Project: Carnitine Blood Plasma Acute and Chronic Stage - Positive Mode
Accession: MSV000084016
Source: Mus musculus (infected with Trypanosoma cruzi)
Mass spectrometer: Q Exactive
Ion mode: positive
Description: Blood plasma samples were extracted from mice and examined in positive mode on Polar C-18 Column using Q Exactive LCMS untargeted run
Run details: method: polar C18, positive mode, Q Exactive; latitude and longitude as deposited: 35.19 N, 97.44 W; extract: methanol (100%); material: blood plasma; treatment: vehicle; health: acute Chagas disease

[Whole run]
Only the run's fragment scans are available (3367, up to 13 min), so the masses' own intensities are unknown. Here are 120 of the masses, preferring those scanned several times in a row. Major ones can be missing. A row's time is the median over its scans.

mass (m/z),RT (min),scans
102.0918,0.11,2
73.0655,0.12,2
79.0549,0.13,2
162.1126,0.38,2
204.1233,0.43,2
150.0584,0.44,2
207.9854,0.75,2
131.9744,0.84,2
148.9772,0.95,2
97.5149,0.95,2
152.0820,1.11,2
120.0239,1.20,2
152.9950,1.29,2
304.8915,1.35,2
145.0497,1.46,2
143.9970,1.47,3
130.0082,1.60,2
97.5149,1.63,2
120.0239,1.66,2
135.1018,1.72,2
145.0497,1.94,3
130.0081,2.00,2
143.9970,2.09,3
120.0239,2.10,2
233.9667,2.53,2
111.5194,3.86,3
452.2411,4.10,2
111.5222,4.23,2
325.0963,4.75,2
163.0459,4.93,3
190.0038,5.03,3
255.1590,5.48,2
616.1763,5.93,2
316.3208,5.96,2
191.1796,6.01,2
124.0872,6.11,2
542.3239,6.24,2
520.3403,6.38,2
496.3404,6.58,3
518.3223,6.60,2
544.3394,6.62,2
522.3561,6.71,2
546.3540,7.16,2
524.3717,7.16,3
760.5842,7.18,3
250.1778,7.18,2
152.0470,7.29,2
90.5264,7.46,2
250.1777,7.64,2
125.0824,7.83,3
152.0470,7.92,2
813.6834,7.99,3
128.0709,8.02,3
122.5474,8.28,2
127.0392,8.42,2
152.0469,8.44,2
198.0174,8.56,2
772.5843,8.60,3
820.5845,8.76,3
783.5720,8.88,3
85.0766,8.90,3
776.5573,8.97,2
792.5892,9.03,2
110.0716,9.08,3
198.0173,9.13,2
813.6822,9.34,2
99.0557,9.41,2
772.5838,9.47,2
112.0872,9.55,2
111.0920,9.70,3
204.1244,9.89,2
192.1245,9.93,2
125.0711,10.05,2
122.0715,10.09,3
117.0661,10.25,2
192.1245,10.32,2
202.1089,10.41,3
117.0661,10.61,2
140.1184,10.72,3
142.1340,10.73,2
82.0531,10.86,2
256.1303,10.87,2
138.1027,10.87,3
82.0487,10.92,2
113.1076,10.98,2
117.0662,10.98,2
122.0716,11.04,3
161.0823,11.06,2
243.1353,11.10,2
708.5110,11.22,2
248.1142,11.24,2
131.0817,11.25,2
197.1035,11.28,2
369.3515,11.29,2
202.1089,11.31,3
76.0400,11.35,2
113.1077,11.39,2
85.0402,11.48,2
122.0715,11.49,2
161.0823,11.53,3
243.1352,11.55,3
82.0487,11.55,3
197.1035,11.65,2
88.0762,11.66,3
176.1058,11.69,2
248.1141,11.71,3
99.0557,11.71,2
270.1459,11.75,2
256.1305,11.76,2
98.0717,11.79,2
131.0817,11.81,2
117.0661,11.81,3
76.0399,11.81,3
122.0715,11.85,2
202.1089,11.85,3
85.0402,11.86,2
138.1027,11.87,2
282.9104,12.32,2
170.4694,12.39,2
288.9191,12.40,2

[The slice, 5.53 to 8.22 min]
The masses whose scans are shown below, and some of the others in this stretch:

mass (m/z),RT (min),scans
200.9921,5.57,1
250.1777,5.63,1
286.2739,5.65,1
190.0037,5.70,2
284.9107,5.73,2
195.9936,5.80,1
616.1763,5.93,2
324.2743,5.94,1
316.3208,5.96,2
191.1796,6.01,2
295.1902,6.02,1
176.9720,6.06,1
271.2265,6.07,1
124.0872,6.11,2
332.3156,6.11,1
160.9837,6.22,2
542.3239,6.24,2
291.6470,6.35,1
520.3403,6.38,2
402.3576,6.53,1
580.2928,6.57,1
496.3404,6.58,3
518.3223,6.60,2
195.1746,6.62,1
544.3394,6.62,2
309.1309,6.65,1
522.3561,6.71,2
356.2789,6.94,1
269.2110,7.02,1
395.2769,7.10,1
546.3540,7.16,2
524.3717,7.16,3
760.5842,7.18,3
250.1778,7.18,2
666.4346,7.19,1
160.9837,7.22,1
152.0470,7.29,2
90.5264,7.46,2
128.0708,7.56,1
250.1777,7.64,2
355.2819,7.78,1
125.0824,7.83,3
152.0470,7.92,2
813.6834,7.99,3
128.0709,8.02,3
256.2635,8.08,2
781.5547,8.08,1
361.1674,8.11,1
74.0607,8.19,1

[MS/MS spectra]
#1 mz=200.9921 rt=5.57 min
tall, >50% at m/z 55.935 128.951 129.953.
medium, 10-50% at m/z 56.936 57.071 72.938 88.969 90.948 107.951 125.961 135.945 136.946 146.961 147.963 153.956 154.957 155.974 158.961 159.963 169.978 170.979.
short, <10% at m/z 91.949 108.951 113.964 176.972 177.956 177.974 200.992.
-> Likely inorganic or metal-containing ion. (p = 0.80)

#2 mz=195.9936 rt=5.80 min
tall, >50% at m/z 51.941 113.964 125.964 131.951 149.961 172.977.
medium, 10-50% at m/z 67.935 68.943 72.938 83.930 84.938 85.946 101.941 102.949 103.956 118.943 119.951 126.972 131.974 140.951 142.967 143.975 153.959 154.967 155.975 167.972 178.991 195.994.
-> Likely inorganic or metal-containing ion. (p = 0.80)

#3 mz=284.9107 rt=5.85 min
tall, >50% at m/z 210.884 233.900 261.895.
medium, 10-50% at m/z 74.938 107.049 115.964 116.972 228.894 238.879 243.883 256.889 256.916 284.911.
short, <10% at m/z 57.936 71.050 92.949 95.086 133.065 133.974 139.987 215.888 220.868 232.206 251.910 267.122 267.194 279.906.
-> Likely inorganic or metal-containing ion. (p = 0.80)

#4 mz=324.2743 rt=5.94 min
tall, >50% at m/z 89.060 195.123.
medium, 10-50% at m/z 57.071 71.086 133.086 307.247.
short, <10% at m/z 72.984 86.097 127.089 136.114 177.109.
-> Tentatively CCCCCCCCOCCOCCOCCOCCO (C16H34O5, [M+NH4]+). (p = 0.63).
Annotated peaks: 307.247 C16H35O5+ (NH3 lost) | 195.123 C8H19O5+ | 133.086 C6H13O3+ | 89.060 C4H9O2+ | 71.086 C5H11+ | 57.071 C4H9+
Chance of each structure for C16H34O5 [M+NH4]+: 0.63 CCCCCCCCOCCOCCOCCOCCO | 0.37 something else

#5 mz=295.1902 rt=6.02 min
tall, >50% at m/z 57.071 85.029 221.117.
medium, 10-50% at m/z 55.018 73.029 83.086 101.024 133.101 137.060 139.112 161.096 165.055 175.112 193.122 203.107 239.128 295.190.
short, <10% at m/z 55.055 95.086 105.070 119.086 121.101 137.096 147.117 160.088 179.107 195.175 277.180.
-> Likely formula C17H26O4 ([M+H]+, ion C17H27O4+). (p = 0.88).
Annotated peaks: 295.190 C17H27O4+ (precursor) | 277.180 C17H25O3+ (H2O lost) | 239.128 C13H19O4+ (C4H8 lost) | 221.117 C13H17O3+ (C4H10O lost) | 195.175 C13H23O+ | 193.122 C12H17O2+ | 179.107 C11H15O2+ | 175.112 C12H15O+ | 165.055 C9H9O3+ | 161.096 C11H13O+ | 147.117 C11H15+ | 139.112 C9H15O+ | 137.096 C9H13O+ | 137.060 C8H9O2+ | 133.101 C10H13+ | 121.101 C9H13+ | 119.086 C9H11+ | 105.070 C8H9+ | 101.024 C4H5O3+ | 95.086 C7H11+ | 85.029 C4H5O2+ | 83.086 C6H11+ | 73.029 C3H5O2+ | 57.071 C4H9+ | 55.055 C4H7+ | 55.018 C3H3O+

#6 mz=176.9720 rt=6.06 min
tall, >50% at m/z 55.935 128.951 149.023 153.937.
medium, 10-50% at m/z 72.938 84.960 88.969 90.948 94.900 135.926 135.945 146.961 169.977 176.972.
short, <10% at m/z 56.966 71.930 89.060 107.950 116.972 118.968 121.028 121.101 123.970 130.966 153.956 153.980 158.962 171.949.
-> Likely inorganic or metal-containing ion. (p = 0.80)

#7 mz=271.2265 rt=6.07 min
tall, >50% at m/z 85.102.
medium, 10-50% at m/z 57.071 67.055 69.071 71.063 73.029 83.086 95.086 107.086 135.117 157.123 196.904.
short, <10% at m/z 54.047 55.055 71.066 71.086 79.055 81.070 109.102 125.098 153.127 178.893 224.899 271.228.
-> Ion formula probably C16H31O3+. (p = 0.63).
Annotated peaks: 271.228 C16H31O3+ (precursor) | 157.123 C9H17O2+ | 153.127 C10H17O+ | 135.117 C10H15+ | 109.102 C8H13+ | 107.086 C8H11+ | 95.086 C7H11+ | 85.102 C6H13+ | 83.086 C6H11+ | 81.070 C6H9+ | 79.055 C6H7+ | 73.029 C3H5O2+ | 71.086 C5H11+ | 69.071 C5H9+ | 67.055 C5H7+ | 57.071 C4H9+ | 55.055 C4H7+

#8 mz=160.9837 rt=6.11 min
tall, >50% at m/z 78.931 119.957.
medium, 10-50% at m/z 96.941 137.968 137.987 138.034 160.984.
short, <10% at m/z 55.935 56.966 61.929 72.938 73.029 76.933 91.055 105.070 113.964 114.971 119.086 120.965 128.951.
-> Likely inorganic or metal-containing ion. (p = 0.80)

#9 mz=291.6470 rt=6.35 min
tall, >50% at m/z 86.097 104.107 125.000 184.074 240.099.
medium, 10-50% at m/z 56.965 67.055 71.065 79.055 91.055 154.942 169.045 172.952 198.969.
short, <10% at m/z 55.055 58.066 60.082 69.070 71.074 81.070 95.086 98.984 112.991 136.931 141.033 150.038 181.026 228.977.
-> Low-mass fragments fit 91.055 C7H7+, 86.097 C5H12N+, 81.070 C6H9+, 79.055 C6H7+, 69.070 C5H9+, 67.055 C5H7+, 60.082 C3H10N+, 58.066 C3H8N+, 55.055 C4H7+.

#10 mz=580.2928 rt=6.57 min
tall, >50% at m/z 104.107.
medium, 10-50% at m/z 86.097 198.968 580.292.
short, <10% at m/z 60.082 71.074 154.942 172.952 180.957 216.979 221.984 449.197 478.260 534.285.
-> Low-mass fragments fit 104.107 C5H14NO+, 86.097 C5H12N+, 60.082 C3H10N+. Candidate ion formulas, none certain: C28H47NNaO8S+, score 0.16.

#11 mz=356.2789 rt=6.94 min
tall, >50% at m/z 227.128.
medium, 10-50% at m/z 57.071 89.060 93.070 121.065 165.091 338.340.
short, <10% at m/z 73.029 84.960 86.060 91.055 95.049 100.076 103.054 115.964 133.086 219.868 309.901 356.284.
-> [M+NH4]+ of C20H34O4, probably CC(C)(C)CC(C)(C)c1ccc(OCCOCCOCCO)cc1. (p = 0.72).
Annotated peaks: 356.284 C20H38NO4+ (precursor) | 227.128 C12H19O4+ (piece *c1ccc(OCCOCCOCCO)cc1) | 165.091 C10H13O2+ | 121.065 C8H9O+ | 93.070 C7H9+ | 57.071 C4H9+ (piece *C(C)(C)C)
Chance of each structure for C20H34O4 [M+NH4]+: 0.72 CC(C)(C)CC(C)(C)c1ccc(OCCOCCOCCO)cc1 | 0.28 something else

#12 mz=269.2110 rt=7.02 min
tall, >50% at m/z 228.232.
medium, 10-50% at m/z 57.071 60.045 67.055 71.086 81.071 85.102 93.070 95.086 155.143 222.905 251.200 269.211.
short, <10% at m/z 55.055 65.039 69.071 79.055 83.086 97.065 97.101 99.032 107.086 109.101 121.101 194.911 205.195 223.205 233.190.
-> Ion formula probably C16H29O3+.

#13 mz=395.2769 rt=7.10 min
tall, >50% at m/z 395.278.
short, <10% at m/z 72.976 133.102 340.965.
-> Ion formula C21H40NaO5+; adduct and structure open. Another ion of the same compound would help confirm this.

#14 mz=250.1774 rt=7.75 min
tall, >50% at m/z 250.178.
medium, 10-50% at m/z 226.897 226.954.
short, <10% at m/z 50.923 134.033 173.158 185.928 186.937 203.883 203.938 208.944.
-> Likely inorganic or metal-containing ion. (p = 0.80)

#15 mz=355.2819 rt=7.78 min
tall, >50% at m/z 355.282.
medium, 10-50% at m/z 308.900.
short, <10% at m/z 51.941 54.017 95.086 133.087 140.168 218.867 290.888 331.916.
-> Ion formula C19H40NaO4+; adduct and structure open. Another ion of the same compound would help confirm this.

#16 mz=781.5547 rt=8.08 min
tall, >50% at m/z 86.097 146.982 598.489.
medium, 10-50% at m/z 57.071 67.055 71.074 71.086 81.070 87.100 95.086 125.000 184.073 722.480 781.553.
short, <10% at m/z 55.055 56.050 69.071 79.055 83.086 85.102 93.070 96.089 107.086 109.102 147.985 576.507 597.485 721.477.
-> Probably PC 34:2, C42H80NO8P, as [M+Na]+. The selected precursor is its M+1 isotope peak. (p = 0.75)

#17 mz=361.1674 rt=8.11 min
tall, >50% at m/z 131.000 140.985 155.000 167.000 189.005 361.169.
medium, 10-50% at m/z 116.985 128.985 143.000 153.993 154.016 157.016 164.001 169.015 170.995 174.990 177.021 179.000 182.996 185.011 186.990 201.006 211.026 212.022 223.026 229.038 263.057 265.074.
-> Likely nickel adduct ion: NiC17H34NOCl+. (p = 0.69)

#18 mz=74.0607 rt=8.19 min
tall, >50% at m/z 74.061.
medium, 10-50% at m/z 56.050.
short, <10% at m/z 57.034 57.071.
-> Ion formula probably C3H8NO+. (p = 0.89).
Annotated peaks: 74.061 C3H8NO+ (precursor) | 57.034 C3H5O+ (NH3 lost) | 56.050 C3H6N+ (H2O lost)
Chance of each structure for C3H7NO [M+H]+: 0.15 2-aminoprop-2-en-1-ol, C=C(N)CO | 0.11 N-Methylacetamide, CNC(C)=O | 0.09 Propanamide, CCC(N)=O | 0.08 3-aminoprop-2-en-1-ol, NC=CCO | 0.07 Aminoacetone, CC(=O)CN | 0.50 something else

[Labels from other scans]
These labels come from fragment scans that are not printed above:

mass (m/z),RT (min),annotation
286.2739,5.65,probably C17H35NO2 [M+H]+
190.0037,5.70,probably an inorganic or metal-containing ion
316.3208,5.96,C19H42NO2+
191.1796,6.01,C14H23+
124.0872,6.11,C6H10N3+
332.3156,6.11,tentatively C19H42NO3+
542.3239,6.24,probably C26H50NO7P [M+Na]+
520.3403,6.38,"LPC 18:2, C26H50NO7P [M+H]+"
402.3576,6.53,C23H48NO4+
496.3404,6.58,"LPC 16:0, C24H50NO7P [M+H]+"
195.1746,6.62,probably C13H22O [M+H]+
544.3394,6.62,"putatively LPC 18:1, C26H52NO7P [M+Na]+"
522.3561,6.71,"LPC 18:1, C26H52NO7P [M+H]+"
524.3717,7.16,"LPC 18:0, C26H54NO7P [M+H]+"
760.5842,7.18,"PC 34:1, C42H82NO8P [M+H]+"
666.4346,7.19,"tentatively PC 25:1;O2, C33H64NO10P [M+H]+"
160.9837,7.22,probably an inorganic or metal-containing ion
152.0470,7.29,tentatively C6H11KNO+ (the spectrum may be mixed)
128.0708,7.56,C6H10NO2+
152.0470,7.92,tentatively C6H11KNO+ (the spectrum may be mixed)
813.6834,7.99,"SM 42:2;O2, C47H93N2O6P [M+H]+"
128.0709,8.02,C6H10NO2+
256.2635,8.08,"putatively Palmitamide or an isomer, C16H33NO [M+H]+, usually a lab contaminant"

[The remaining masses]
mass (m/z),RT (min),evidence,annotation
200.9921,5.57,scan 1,probably an inorganic or metal-containing ion
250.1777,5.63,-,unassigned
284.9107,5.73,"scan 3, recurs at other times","probably an inorganic or metal-containing ion (perhaps background, or a peak's tail)"
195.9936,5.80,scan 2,probably an inorganic or metal-containing ion
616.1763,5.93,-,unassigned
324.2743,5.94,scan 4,"tentatively CCCCCCCCOCCOCCOCCOCCO, C16H34O5 [M+NH4]+, usually a lab contaminant"
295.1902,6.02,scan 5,probably C17H26O4 [M+H]+
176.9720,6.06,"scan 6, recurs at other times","probably an inorganic or metal-containing ion (perhaps background, or a peak's tail)"
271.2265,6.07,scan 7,tentatively C16H31O3+
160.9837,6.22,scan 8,probably an inorganic or metal-containing ion
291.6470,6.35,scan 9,unassigned
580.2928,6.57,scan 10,unassigned
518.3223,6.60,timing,probably [M+Na]+ of the molecule that gives 496.3404 (LPC 16:0)
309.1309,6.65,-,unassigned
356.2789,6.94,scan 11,"likely CC(C)(C)CC(C)(C)c1ccc(OCCOCCOCCO)cc1, C20H34O4 [M+NH4]+, usually a lab contaminant"
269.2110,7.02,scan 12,tentatively C16H29O3+
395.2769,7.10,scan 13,probably C21H40NaO5+
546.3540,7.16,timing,probably [M+Na]+ of the molecule that gives 524.3717 (LPC 18:0)
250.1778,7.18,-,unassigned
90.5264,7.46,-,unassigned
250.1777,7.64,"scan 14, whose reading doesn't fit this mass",unassigned
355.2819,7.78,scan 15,probably C19H40NaO4+
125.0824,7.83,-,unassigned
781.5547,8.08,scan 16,perhaps an isotope peak of C42H80NNaO8P+
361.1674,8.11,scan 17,probably a nickel adduct ion
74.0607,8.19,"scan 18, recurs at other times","tentatively C3H8NO+ (perhaps background, or a peak's tail)"

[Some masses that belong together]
- At 6.58 min, 2 masses probably come from one molecule, LPC 16:0 (C24H50NO7P): 496.3404 [M+H]+ and 518.3223 [M+Na]+.
- At 7.16 min, 2 masses probably come from one molecule, LPC 18:0 (C26H54NO7P): 524.3717 [M+H]+ and 546.3540 [M+Na]+.